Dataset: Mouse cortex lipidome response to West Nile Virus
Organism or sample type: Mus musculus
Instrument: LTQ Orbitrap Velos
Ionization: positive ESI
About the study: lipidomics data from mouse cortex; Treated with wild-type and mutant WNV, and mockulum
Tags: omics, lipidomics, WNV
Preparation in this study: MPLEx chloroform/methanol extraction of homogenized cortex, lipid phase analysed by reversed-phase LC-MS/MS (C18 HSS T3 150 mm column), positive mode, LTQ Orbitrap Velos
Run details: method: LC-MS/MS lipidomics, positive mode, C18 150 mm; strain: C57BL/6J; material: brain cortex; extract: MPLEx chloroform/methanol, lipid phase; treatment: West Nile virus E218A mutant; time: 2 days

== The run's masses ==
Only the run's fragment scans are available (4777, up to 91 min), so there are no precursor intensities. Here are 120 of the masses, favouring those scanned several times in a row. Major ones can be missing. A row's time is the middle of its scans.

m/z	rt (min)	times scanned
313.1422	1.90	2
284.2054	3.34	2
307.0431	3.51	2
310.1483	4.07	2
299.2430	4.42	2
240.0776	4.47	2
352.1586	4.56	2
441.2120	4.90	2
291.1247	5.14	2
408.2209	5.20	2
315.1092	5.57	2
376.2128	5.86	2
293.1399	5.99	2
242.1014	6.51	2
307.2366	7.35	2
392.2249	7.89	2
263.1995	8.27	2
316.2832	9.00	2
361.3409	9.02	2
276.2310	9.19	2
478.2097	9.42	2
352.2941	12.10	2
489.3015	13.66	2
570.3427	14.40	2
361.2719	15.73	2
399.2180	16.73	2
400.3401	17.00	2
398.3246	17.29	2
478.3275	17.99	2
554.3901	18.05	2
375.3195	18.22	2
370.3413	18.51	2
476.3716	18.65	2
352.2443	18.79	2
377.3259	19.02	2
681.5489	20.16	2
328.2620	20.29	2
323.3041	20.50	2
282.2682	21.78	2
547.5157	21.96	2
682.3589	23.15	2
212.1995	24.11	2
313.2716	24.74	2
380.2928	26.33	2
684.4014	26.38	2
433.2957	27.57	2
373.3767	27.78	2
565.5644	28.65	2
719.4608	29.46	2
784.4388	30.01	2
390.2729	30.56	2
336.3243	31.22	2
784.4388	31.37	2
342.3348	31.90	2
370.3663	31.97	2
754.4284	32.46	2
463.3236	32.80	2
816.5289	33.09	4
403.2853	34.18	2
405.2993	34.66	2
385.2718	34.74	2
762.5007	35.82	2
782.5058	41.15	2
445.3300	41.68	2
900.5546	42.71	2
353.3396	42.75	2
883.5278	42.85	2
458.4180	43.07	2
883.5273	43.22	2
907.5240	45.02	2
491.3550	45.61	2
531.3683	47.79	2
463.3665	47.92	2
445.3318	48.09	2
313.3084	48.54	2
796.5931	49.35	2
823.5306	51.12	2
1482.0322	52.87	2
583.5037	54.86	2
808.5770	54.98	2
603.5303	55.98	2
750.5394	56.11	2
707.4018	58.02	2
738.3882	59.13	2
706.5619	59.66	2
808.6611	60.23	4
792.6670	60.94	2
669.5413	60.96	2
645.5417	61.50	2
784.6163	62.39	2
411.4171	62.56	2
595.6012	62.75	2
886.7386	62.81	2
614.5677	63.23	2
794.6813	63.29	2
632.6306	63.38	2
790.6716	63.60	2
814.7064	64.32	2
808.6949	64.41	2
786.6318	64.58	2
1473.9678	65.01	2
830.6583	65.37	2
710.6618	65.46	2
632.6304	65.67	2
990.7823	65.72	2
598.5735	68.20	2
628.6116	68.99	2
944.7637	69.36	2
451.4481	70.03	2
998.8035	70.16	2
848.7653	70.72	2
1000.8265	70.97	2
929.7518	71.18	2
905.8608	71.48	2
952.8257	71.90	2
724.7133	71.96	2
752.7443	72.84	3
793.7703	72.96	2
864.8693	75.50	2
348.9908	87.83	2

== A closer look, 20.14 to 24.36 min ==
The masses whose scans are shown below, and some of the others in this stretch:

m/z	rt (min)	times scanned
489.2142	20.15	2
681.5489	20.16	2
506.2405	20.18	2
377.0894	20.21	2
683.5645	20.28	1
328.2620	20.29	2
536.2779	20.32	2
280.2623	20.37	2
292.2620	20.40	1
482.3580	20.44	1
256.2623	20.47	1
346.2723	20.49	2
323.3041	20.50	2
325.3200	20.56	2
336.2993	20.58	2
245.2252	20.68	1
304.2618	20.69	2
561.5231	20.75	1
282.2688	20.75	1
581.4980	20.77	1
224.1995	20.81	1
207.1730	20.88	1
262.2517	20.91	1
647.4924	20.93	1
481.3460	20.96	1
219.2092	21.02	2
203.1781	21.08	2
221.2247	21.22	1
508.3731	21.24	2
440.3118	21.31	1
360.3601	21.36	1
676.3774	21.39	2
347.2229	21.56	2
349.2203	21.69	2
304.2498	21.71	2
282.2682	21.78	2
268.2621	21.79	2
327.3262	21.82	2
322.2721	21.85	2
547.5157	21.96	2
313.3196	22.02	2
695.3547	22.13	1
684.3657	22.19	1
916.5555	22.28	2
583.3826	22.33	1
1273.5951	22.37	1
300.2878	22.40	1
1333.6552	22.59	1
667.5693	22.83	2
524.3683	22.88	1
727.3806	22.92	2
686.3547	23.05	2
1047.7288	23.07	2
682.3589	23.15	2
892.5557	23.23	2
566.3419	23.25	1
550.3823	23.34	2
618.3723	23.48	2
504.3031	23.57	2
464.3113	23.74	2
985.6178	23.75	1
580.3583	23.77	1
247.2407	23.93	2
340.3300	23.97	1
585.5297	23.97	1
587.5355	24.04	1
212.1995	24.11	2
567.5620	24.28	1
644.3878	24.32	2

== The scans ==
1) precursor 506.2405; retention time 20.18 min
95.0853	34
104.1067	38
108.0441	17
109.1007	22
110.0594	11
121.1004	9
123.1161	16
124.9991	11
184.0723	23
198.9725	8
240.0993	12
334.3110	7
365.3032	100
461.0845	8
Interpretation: Fragments with one fitting formula: 123.1161 C9H15+, 121.1004 C9H13+, 109.1007 C8H13+, 108.0441 C6H6NO+, 104.1067 C5H14NO+, 95.0853 C7H11+. Commonly read as 104.1067 (choline), though other structures fit.

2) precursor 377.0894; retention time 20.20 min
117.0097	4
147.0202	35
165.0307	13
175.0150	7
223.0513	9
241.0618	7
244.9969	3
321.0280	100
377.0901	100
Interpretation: Reads as metal adduct ion.

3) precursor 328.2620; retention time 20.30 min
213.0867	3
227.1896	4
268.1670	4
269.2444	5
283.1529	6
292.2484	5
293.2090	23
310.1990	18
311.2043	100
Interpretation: Ion formula probably C22H34NO+. This scan alone may not settle the call. Much of the strong signal is not assigned to this ion.

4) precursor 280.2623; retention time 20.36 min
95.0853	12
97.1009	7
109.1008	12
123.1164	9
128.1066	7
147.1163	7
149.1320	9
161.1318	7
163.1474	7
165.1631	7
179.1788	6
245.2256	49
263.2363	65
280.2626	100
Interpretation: Likely formula C18H33NO ([M+H]+, ion C18H34NO+). Class: Fatty Acyls.
Peak assignments: 95.0853: C7H11+ | 97.1009: C7H13+ | 109.1008: C8H13+ | 123.1164: C9H15+ | 128.1066: C7H14NO+ | 147.1163: C11H15+ | 149.1320: C11H17+ | 163.1474: C12H19+ | 165.1631: C12H21+ | 179.1788: C13H23+ | 245.2256: C18H29+ (loss of H2O + NH3) | 263.2363: C18H31O+ (loss of NH3) | 280.2626: C18H34NO+ precursor

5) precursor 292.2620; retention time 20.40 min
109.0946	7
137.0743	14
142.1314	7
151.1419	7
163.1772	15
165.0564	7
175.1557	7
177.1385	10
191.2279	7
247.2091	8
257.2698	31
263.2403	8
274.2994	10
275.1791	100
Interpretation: Ion formula probably C19H34NO+. Much of the strong signal is not assigned to this ion.

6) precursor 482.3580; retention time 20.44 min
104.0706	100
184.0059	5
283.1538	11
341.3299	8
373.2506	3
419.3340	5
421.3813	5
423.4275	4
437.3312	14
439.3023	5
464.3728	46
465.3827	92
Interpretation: The ion is C24H53NO6P+. This scan alone may not settle the call.

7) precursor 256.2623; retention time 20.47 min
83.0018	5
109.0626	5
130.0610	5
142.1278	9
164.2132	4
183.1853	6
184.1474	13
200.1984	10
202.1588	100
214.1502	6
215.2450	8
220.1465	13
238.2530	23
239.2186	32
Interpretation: Ion formula probably C16H34NO+.

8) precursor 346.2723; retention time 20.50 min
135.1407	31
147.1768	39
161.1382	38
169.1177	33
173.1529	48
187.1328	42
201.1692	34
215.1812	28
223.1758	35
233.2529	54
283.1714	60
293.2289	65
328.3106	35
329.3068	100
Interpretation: Ion formula probably C22H36NO2+. Much of the strong signal is not assigned to this ion.

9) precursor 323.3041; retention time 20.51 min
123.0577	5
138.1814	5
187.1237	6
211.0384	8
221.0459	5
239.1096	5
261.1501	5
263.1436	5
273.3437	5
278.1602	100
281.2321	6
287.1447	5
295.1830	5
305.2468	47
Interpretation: Ion formula probably C20H39N2O+. This scan alone may not settle the call. Much of the strong signal is not assigned to this ion.

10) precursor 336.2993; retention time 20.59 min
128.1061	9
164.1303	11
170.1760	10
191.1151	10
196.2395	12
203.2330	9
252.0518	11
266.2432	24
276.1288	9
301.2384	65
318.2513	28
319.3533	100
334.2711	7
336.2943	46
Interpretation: Ion formula probably C20H38N3O+. This scan alone may not settle the call. Much of the strong signal is not assigned to this ion.

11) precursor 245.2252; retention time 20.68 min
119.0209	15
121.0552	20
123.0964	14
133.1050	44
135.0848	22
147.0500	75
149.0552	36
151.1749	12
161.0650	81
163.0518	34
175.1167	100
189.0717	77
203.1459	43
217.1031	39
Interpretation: The ion is C18H29+. This scan alone may not settle the call. Much of the strong signal is not assigned to this ion.

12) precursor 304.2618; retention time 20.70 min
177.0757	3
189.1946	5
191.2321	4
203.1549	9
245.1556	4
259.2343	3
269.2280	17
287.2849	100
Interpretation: The ion is C20H34NO+. This scan alone may not settle the call. Much of the strong signal is not assigned to this ion.

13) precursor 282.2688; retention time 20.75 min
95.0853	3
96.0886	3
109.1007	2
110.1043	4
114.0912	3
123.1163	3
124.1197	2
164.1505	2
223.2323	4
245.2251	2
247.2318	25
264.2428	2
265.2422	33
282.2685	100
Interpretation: Precursor loses NH3 to 265.2422, H2O + NH3 to 247.2318.

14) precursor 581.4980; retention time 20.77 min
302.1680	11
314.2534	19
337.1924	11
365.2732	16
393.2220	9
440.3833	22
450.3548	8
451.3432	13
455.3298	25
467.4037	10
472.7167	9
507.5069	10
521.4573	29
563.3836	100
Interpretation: Ion formula probably C36H66N2NaO2+. Another ion of the same compound would help confirm this.

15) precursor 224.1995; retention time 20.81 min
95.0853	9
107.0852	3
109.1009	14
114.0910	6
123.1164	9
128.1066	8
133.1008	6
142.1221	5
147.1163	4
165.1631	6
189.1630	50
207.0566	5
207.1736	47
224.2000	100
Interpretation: A weak lead: FA 14:2 amide, C14H25NO, [M+H]+.
Peak assignments: 95.0853: C7H11+ | 107.0852: C8H11+ | 109.1009: C8H13+ | 114.0910: C6H12NO+ | 123.1164: C9H15+ | 128.1066: C7H14NO+ (loss of C7H12) | 142.1221: C8H16NO+ (loss of C6H10) | 147.1163: C11H15+ | 165.1631: C12H21+ (loss of C2H5NO) | 189.1630: C14H21+ (loss of H2O + NH3) | 207.1736: C14H23O+ (loss of NH3) | 224.2000: C14H26NO+ precursor

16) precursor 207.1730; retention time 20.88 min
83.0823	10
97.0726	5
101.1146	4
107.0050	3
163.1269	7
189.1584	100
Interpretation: Elutes with scan 15, and together they fit one molecule, C14H25NO, as [M+H]+ there and [M+H-NH3]+ here. The ion is then C14H23O+.

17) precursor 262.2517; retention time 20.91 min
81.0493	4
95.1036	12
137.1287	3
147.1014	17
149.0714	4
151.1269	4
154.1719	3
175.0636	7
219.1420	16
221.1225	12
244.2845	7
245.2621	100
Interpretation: Ion formula probably C18H32N+. Another ion of the same compound would help confirm this. Much of the strong signal is not assigned to this ion.

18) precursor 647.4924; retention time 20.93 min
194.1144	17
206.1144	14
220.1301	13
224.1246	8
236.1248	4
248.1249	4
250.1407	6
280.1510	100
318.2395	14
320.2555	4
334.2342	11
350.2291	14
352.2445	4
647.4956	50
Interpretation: Ion formula probably C36H68N2NaO6+. This scan alone may not settle the call.
Peak assignments: 194.1144: C9H17NNaO2+ | 206.1144: C10H17NNaO2+ | 220.1301: C11H19NNaO2+ | 224.1246: C10H19NNaO3+ | 250.1407: C12H21NNaO3+ | 280.1510: C13H23NNaO4+ | 318.2395: C18H33NNaO2+ | 334.2342: C18H33NNaO3+ | 350.2291: C18H33NNaO4+ | 352.2445: C18H35NNaO4+ | 647.4956: C36H68N2NaO6+ precursor

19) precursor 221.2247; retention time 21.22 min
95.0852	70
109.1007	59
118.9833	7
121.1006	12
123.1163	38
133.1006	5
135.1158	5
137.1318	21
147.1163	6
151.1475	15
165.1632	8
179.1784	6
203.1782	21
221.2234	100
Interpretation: Precursor loses C4H8 to 165.1632. Ranked ion formulas (unconfirmed): C16H29+ 0.80. Assuming C16H29+: fragment formulas: 179.1784 C13H23+, 165.1632 C12H21+, 151.1475 C11H19+, 137.1318 C10H17+, 135.1158 C10H15+, 123.1163 C9H15+, 121.1006 C9H13+, 109.1007 C8H13+, 95.0852 C7H11+.

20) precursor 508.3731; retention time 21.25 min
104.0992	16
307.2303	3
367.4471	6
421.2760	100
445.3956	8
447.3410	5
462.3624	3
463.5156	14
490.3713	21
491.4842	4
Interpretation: Ion formula probably C26H55NO6P+. Much of the strong signal is not assigned to this ion.

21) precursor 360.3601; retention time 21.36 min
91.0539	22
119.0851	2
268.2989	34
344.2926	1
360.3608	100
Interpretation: Tentatively Cetalkonium, CCCCCCCCCCCCCCCC[N+](C)(C)Cc1ccccc1 or a related isomer (C25H46N, [M]+). Class: Benzene and substituted derivatives.
Peak assignments: 91.0539: C7H7+ | 119.0851: C9H11+ | 268.2989: C18H38N+ (loss of C7H8) | 360.3608: C25H46N+ precursor

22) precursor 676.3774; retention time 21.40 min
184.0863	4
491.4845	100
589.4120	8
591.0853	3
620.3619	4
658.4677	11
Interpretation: Ion formula probably C33H59NO11P+. This scan alone may not settle the call. Much of the strong signal is not assigned to this ion.

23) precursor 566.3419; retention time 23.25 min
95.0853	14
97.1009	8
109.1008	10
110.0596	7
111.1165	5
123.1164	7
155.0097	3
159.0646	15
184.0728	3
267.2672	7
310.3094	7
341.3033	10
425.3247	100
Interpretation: The ion is C27H53NO9P+. Class: Glycerophospholipids.
Peak assignments: 95.0853: C7H11+ | 97.1009: C7H13+ | 109.1008: C8H13+ | 110.0596: C6H8NO+ | 111.1165: C8H15+ | 123.1164: C9H15+ | 159.0646: C7H11O4+ | 267.2672: C18H35O+ | 310.3094: C20H40NO+ | 341.3033: C21H41O3+ | 425.3247: C25H45O5+

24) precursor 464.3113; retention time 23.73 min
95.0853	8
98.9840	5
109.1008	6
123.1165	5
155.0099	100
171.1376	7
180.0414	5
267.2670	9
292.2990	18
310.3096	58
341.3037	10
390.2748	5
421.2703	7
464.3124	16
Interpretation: Likely formula C23H46NO6P ([M+H]+, ion C23H47NO6P+). Class: Glycerophospholipids.
Peak assignments: 95.0853: C7H11+ | 98.9840: H4O4P+ | 109.1008: C8H13+ | 123.1165: C9H15+ | 155.0099: C3H8O5P+ | 171.1376: C10H19O2+ | 180.0414: C5H11NO4P+ | 267.2670: C18H35O+ | 292.2990: C20H38N+ | 310.3096: C20H40NO+ | 341.3037: C21H41O3+ | 390.2748: C20H41NO4P+ (loss of C3H6O2) | 421.2703: C21H42O6P+ (loss of C2H5N) | 464.3124: C23H47NO6P+ precursor

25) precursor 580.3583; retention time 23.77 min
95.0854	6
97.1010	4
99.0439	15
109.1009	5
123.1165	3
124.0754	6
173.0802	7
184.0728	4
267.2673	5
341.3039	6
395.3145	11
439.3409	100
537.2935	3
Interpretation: The ion is C28H55NO9P+. Class: Glycerophospholipids.
Peak assignments: 95.0854: C7H11+ | 97.1010: C7H13+ | 99.0439: C5H7O2+ | 109.1009: C8H13+ | 124.0754: C7H10NO+ | 173.0802: C8H13O4+ | 184.0728: C5H15NO4P+ | 267.2673: C18H35O+ | 341.3039: C21H41O3+ | 395.3145: C24H43O4+ | 439.3409: C26H47O5+

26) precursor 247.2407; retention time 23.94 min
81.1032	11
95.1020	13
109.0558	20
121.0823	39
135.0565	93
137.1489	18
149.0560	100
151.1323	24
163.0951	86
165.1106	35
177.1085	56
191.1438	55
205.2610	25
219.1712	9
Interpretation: The ion is C18H31+. This scan alone may not settle the call. Much of the strong signal is not assigned to this ion.

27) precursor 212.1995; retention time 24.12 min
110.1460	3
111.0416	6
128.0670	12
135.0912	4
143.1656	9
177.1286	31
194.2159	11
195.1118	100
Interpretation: Ion formula probably C13H26NO+. Much of the strong signal is not assigned to this ion.

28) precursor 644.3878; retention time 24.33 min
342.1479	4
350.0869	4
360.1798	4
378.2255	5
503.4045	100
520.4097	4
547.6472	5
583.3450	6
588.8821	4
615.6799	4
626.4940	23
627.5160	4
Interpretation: Ion formula probably C33H59NO9P+. This scan alone may not settle the call.

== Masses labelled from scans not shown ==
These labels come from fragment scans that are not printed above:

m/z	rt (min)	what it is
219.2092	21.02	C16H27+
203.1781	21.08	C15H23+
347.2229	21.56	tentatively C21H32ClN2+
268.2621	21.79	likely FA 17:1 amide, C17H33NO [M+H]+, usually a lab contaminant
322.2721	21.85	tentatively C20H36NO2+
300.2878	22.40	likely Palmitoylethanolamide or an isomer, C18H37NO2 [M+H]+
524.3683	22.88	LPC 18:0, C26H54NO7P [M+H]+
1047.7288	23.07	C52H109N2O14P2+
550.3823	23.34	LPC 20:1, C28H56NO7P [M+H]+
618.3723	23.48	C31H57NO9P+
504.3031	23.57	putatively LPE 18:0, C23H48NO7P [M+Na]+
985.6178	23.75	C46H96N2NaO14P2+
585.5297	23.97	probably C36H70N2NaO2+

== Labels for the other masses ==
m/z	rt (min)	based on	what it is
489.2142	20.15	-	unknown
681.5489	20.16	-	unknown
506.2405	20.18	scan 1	unknown
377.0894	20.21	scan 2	probably a metal adduct ion
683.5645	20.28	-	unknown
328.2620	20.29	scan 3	tentatively C22H34NO+ (the spectrum may be mixed)
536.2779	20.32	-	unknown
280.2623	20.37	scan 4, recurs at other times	probably C18H33NO [M+H]+ (perhaps background, or a peak's tail)
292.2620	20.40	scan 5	tentatively C19H34NO+ (the spectrum may be mixed)
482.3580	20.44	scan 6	probably C24H53NO6P+
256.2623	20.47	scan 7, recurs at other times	tentatively C16H34NO+ (perhaps background, or a peak's tail)
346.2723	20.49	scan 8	tentatively C22H36NO2+ (the spectrum may be mixed)
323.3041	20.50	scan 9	tentatively C20H39N2O+ (the spectrum may be mixed)
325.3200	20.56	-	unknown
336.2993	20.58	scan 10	tentatively C20H38N3O+ (the spectrum may be mixed)
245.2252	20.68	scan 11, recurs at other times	probably C18H29+ (the spectrum may be mixed) (perhaps background, or a peak's tail)
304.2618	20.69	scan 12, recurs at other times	probably C20H34NO+ (the spectrum may be mixed) (perhaps background, or a peak's tail)
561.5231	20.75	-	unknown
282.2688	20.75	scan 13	unknown
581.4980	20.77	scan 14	tentatively C36H66N2NaO2+
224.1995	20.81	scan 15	tentatively FA 14:2 amide, C14H25NO [M+H]+
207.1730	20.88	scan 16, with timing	probably [M+H-NH3]+ of the molecule that gives 224.1995 (tentatively FA 14:2 amide)
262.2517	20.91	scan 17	tentatively C18H32N+ (the spectrum may be mixed)
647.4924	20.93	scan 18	tentatively C36H68N2NaO6+
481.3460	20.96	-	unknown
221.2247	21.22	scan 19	unknown
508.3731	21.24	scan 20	tentatively C26H55NO6P+ (the spectrum may be mixed)
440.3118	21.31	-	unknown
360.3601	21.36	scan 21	tentatively Cetalkonium or an isomer, C25H46N [M]+, usually a lab contaminant
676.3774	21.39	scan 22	tentatively C33H59NO11P+ (the spectrum may be mixed)
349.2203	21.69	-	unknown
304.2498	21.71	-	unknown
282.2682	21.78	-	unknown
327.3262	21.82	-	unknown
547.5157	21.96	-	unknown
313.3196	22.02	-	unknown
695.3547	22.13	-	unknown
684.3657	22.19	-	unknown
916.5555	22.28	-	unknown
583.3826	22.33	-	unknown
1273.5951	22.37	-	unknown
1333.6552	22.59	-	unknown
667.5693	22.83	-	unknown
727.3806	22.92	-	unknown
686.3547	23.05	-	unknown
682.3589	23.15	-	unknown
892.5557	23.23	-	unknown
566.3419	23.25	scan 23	C27H53NO9P+
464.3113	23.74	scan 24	probably C23H46NO6P [M+H]+
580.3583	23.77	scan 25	C28H55NO9P+
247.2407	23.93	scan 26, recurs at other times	probably C18H31+ (the spectrum may be mixed) (perhaps background, or a peak's tail)
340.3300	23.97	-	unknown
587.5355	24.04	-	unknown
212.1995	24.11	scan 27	tentatively C13H26NO+ (the spectrum may be mixed)
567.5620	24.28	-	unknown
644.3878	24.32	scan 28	tentatively C33H59NO9P+

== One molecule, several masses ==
- At 20.81 min, 2 masses probably come from one molecule, tentatively FA 14:2 amide (C14H25NO): 224.1995 [M+H]+ and 207.1730 [M+H-NH3]+.